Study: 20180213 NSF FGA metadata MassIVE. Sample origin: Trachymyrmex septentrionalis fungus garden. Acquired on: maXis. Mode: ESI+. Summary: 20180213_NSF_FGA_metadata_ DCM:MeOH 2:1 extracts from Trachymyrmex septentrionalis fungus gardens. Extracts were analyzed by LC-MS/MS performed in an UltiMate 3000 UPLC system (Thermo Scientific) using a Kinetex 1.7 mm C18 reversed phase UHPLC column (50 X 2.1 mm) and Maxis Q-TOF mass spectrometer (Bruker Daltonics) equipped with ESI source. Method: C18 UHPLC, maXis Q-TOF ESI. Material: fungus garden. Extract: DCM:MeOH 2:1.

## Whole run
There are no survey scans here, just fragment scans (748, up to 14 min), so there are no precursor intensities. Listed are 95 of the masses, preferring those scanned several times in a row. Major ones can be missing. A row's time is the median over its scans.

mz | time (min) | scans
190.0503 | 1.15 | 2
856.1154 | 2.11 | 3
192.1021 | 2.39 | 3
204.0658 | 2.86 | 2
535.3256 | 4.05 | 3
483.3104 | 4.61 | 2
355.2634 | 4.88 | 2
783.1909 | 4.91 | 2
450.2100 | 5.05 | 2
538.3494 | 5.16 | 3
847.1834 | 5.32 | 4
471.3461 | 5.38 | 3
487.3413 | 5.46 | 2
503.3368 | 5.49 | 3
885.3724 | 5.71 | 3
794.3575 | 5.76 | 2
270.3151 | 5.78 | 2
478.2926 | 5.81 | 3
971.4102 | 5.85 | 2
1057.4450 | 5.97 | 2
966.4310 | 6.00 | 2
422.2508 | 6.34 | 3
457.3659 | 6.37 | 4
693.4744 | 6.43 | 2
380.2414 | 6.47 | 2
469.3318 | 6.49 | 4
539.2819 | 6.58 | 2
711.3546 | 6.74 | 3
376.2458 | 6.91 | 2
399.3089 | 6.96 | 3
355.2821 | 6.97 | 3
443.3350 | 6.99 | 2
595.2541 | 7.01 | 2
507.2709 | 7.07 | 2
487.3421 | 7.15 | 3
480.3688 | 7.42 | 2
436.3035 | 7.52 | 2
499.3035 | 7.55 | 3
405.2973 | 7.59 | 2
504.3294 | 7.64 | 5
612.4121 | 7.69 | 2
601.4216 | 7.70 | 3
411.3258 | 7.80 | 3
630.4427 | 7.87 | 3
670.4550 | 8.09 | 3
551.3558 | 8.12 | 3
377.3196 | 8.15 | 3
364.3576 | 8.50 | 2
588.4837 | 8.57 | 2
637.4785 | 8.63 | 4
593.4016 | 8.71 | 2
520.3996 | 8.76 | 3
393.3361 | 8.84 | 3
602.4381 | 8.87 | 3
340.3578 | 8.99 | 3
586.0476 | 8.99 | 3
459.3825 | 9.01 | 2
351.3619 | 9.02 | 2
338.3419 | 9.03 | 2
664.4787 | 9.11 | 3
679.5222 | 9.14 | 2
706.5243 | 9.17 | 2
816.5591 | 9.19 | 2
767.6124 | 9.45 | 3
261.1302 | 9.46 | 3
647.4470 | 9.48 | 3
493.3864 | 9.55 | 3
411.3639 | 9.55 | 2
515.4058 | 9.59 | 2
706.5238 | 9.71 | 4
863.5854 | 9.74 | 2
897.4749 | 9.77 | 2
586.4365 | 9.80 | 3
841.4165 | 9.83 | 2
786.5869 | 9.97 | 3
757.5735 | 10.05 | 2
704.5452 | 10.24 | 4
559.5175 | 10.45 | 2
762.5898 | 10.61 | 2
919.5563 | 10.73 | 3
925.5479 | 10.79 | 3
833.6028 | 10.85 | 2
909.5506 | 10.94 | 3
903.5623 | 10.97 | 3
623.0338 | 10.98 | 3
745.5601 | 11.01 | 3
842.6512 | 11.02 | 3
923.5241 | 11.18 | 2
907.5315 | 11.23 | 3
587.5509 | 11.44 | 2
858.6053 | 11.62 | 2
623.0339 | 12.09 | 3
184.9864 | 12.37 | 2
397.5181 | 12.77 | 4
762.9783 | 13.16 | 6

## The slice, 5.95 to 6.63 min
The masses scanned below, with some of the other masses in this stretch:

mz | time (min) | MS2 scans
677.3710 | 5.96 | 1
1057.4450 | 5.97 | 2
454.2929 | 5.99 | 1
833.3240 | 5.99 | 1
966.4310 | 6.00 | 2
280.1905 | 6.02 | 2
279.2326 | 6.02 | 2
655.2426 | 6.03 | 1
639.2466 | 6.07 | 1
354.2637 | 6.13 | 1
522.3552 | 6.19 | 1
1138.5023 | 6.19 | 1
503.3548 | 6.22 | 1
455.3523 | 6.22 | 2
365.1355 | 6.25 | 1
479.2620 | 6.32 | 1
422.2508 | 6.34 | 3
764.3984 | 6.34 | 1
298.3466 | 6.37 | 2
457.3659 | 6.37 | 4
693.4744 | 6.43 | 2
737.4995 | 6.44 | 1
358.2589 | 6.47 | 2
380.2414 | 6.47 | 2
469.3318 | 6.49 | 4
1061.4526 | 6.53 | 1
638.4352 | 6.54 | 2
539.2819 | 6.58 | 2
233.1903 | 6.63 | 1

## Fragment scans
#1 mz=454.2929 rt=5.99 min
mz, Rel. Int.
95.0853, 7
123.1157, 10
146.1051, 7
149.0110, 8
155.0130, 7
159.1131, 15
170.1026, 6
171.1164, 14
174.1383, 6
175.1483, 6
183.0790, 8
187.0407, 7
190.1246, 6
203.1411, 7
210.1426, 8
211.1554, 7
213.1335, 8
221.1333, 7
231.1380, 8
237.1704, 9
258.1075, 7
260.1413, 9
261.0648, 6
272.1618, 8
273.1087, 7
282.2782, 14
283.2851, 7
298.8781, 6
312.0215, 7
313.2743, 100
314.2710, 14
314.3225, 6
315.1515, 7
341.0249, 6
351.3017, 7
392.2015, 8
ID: LPE 16:0, C21H44NO7P, [M+H]+; lysophosphatidylethanolamine by its class-specific fragments.
Peak formulas, by exact mass: m/z 95.0853 C7H11+ | m/z 123.1157 C9H15+ | m/z 171.1164 C13H15+ | m/z 175.1483 C13H19+ | m/z 203.1411 C14H19O+ | m/z 221.1333 C17H17+ | m/z 231.1380 C15H19O2+ | m/z 258.1075 C8H21NO6P+ | m/z 272.1618 C10H27NO5P+ | m/z 273.1087 C9H22O7P+ | m/z 282.2782 C18H36NO+ | m/z 313.2743 C19H37O3+ | m/z 351.3017 C19H44O3P+

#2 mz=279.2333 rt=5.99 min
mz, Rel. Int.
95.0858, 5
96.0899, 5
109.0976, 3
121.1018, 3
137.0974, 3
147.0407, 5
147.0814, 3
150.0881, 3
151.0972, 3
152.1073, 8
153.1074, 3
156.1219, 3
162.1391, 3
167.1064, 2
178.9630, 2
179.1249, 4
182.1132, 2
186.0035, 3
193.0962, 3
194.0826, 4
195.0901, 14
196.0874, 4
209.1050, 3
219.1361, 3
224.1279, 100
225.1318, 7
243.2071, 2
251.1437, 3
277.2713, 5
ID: Ion formula probably C18H31O2+. Much of the strong signal is not assigned to this ion.

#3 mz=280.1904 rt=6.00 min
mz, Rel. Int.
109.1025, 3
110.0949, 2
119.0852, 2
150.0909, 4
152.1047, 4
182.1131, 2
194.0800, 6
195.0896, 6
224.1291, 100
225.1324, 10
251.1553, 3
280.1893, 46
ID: Ion C16H26NO3+, likely [M+H]+ of C16H25NO3; structure open.
Peak formulas, by exact mass: m/z 194.0800 C10H12NO3+ | m/z 224.1291 C12H18NO3+ | m/z 280.1893 precursor

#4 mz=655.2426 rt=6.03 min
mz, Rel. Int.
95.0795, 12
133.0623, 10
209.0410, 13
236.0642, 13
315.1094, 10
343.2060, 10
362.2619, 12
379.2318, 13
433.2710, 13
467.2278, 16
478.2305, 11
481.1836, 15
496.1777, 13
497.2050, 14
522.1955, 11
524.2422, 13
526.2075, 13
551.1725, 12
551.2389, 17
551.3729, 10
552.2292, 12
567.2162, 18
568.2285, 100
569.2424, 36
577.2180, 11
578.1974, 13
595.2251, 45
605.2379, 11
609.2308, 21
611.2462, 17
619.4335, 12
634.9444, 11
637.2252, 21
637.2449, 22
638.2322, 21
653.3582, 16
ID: Precursor loses C2H4O2 to 595.2251, C3H2O3 to 569.2424.

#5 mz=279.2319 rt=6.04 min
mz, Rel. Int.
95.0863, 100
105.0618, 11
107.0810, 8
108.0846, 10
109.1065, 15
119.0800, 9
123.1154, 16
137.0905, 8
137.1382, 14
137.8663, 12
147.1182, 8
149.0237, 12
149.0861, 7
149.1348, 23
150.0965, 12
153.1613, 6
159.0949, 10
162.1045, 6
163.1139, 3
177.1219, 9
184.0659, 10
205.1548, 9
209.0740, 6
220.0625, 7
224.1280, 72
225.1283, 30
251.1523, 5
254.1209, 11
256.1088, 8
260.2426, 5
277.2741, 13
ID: Ion formula C18H31O2+; adduct and structure open. Much of the strong signal is not assigned to this ion.

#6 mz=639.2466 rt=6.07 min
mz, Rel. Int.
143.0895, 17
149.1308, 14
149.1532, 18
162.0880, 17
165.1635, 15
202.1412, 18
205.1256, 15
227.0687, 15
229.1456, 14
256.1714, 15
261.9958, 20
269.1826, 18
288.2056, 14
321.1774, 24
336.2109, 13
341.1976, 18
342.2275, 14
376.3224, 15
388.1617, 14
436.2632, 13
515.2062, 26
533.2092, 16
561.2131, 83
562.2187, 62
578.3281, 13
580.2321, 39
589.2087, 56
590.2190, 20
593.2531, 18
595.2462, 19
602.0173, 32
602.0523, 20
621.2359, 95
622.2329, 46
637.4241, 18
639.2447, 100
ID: Ion formula probably C35H35N4O8+.
Peak formulas, by exact mass: m/z 162.0880 C5H12N3O3+ | m/z 165.1635 C12H21+ | m/z 227.0687 C14H11O3+ | m/z 288.2056 C17H26N3O+ | m/z 533.2092 C33H29N2O5+ | m/z 561.2131 C33H29N4O5+ | m/z 589.2087 C34H29N4O6+ | m/z 621.2359 C35H33N4O7+ | m/z 639.2447 precursor
Candidates for C35H34N4O8 [M+H]+, with the chance of each: C=Cc1c(C)c2cc3nc(c4c5[nH]c(cc6nc(cc1[nH]2)C(C)(O)C6(O)CC)c(C)c5C(=O)C4(O)C(=O)OC)C(C=CC(=O)O)=C3C (in silico): 5% | CCC1=C(C)c2cc3[nH]c(cc4nc(c5c6[nH]c(cc1n2)c(C)c6C(=O)C5(O)C(=O)OC)C(C=CC(=O)O)=C4C)c(C)c3C(O)CO (in silico): 5% | not listed: 90%

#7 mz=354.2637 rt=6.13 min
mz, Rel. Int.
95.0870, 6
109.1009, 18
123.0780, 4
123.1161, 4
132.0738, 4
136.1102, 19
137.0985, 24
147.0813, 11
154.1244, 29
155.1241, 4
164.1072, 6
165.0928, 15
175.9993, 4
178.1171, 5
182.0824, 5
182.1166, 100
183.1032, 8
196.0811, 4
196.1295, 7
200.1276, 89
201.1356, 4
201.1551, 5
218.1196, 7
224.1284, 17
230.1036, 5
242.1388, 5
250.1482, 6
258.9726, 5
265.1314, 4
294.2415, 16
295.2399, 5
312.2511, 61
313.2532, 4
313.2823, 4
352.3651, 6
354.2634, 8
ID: Ion formula C20H36NO4+; adduct and structure open.
Peak formulas, by exact mass: m/z 109.1009 C8H13+ | m/z 123.1161 C9H15+ | m/z 147.0813 C10H11O+ | m/z 164.1072 C10H14NO+ | m/z 182.1166 C10H16NO2+ | m/z 200.1276 C10H18NO3+ | m/z 224.1284 C12H18NO3+ | m/z 242.1388 C12H20NO4+ | m/z 294.2415 C18H32NO2+ | m/z 312.2511 C18H34NO3+ | m/z 354.2634 precursor

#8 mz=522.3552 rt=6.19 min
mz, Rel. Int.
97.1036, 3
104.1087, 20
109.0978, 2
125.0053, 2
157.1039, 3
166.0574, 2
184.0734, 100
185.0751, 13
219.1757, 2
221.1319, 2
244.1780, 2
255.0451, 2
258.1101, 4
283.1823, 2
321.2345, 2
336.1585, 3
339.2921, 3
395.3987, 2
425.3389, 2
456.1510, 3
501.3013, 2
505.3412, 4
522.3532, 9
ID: Ion formula C26H53NO7P+; adduct and structure open. A better scan would help confirm this.
Peak formulas, by exact mass: m/z 184.0734 C5H15NO4P+ | m/z 522.3532 precursor

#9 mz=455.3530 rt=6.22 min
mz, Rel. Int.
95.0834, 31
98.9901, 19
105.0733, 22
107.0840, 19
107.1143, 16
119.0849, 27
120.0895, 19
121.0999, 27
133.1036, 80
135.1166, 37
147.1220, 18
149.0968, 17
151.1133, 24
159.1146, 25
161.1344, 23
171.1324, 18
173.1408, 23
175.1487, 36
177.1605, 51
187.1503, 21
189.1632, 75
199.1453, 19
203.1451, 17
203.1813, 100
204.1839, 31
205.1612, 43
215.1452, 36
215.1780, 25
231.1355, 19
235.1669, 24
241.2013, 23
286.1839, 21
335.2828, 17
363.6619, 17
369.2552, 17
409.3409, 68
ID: Ion C30H47O3+, likely [M+H]+ of C30H46O3; structure open. Much of the strong signal is not assigned to this ion.

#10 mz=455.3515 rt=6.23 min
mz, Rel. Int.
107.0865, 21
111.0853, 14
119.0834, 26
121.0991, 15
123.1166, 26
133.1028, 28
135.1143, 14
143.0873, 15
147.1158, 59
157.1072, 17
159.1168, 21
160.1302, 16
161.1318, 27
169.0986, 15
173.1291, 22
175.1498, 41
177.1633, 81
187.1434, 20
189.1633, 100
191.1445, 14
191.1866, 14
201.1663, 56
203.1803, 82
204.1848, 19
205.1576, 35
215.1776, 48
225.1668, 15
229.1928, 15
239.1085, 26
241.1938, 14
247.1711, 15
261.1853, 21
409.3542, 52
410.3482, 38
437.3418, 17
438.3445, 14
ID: Ion C30H47O3+, likely [M+H]+ of C30H46O3; structure open.

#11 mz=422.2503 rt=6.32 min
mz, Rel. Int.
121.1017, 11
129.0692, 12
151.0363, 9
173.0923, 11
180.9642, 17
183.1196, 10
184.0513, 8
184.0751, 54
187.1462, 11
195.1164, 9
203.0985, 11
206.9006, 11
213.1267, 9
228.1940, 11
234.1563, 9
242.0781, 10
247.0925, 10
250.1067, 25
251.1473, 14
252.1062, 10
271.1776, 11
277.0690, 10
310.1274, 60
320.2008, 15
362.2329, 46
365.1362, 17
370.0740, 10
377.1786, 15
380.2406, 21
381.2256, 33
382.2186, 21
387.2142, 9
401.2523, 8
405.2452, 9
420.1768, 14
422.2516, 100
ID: Precursor loses H2O + NH3 to 387.2142, C2H2O to 380.2406. Low-mass fragments fit 121.1017 C9H13+.

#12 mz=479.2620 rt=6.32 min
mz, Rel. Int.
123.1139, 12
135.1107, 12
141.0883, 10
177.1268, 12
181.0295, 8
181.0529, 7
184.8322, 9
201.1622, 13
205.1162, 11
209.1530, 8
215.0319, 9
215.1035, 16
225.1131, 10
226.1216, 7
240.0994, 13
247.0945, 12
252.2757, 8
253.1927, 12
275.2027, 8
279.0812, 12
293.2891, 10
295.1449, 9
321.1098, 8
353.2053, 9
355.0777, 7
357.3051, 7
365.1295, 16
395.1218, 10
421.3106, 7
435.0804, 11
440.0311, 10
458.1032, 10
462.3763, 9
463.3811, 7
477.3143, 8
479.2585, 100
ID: Ion formula probably C24H40NaO8+. Another ion of the same compound would help confirm this.

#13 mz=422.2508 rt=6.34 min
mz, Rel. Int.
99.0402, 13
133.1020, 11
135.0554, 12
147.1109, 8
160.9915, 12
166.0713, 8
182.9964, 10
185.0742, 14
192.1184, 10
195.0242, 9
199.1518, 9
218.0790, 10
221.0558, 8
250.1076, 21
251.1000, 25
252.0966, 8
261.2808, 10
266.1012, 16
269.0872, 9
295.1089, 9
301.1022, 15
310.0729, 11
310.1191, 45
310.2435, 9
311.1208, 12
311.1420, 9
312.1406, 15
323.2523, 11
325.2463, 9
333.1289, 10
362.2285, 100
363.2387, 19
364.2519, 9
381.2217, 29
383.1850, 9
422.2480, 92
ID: Precursor loses C2H4O2 to 362.2285. Low-mass fragments fit 133.1020 C10H13+.

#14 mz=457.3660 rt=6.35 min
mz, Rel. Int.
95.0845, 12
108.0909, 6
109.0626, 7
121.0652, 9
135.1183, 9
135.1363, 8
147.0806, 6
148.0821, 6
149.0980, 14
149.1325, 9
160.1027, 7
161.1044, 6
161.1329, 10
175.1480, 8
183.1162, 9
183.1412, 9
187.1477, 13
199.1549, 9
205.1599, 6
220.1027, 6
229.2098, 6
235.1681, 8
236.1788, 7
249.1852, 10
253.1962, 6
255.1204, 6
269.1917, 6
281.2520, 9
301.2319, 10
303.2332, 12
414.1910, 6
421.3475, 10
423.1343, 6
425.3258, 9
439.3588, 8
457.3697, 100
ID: Ion formula C30H49O3+; adduct and structure open.

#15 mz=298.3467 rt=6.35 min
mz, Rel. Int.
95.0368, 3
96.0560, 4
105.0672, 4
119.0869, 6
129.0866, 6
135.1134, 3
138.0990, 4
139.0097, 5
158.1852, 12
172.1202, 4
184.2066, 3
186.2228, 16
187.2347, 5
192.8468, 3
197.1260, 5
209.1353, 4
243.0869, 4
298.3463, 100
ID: Ion formula probably C20H44N+.

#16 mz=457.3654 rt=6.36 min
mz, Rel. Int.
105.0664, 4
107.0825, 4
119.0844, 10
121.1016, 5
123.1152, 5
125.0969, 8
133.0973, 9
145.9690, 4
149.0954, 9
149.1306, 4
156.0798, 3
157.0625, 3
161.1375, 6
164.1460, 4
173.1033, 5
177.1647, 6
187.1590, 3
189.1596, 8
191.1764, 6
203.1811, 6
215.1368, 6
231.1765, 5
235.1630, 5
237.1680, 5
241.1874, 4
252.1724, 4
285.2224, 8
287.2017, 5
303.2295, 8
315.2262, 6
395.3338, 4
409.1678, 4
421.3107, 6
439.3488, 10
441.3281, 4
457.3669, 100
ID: Ion formula C30H49O3+; adduct and structure open.

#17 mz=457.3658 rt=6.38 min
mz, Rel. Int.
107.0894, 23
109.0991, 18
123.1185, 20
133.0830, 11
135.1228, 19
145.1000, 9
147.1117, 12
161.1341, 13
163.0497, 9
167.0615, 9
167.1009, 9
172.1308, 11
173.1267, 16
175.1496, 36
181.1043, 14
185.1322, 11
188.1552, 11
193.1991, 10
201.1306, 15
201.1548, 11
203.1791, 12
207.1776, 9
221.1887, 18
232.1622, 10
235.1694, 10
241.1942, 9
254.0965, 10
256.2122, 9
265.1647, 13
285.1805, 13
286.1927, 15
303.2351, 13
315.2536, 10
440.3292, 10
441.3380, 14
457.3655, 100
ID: Ion formula C30H49O3+; adduct and structure open.

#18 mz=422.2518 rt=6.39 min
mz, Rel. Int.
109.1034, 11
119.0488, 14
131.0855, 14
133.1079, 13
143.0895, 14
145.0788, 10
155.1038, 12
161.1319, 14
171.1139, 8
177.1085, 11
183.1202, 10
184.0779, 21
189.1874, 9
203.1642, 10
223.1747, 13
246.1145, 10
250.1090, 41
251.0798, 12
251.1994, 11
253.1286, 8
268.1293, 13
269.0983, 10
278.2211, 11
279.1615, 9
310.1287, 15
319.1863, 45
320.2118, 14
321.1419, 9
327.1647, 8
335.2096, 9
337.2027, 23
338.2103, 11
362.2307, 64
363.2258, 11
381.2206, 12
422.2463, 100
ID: Precursor loses C2H4O2 to 362.2307. Low-mass fragments fit 161.1319 C12H17+, 131.0855 C10H11+.

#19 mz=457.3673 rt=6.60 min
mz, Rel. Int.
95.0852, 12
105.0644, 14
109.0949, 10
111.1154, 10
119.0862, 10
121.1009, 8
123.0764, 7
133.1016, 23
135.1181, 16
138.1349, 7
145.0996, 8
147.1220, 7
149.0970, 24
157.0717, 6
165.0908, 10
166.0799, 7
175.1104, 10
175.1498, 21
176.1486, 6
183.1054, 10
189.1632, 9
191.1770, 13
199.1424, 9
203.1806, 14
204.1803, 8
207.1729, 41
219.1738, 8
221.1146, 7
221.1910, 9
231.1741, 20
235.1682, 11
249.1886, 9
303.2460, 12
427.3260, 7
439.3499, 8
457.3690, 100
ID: Ion C30H49O3+, likely [M+H]+ of C30H48O3; structure open.
Peak formulas, by exact mass: m/z 95.0852 C7H11+ | m/z 111.1154 C8H15+ | m/z 119.0862 C9H11+ | m/z 121.1009 C9H13+ | m/z 133.1016 C10H13+ | m/z 145.0996 C11H13+ | m/z 149.0970 C10H13O+ | m/z 165.0908 C10H13O2+ | m/z 175.1104 C12H15O+ | m/z 189.1632 C14H21+ | m/z 203.1806 C15H23+ | m/z 207.1729 C14H23O+ | m/z 219.1738 C15H23O+ | m/z 221.1910 C15H25O+ | m/z 231.1741 C16H23O+ | m/z 235.1682 C15H23O2+ | m/z 457.3690 precursor

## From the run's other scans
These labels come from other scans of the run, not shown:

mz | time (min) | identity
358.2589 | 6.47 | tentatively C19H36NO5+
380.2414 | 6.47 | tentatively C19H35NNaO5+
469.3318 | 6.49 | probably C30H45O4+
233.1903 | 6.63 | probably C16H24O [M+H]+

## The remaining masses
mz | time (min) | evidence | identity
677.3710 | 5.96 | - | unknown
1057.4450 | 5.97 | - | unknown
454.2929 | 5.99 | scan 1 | LPE 16:0, C21H44NO7P [M+H]+
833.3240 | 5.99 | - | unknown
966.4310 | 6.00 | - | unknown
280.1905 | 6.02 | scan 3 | probably C16H25NO3 [M+H]+
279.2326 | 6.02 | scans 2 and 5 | tentatively C18H31O2+ (the spectrum may be mixed)
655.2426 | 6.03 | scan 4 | unknown
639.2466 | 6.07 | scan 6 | tentatively C35H35N4O8+
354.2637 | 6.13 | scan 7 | C20H36NO4+
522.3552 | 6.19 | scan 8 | probably C26H53NO7P+
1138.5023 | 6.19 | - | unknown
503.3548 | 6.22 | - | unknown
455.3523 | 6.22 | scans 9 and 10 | probably C30H46O3 [M+H]+ (the spectrum may be mixed)
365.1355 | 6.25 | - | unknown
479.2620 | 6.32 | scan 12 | tentatively C24H40NaO8+
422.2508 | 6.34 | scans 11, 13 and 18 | unknown
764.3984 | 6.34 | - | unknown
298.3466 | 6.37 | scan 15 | tentatively C20H44N+
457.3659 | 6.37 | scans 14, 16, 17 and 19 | probably C30H48O3 [M+H]+
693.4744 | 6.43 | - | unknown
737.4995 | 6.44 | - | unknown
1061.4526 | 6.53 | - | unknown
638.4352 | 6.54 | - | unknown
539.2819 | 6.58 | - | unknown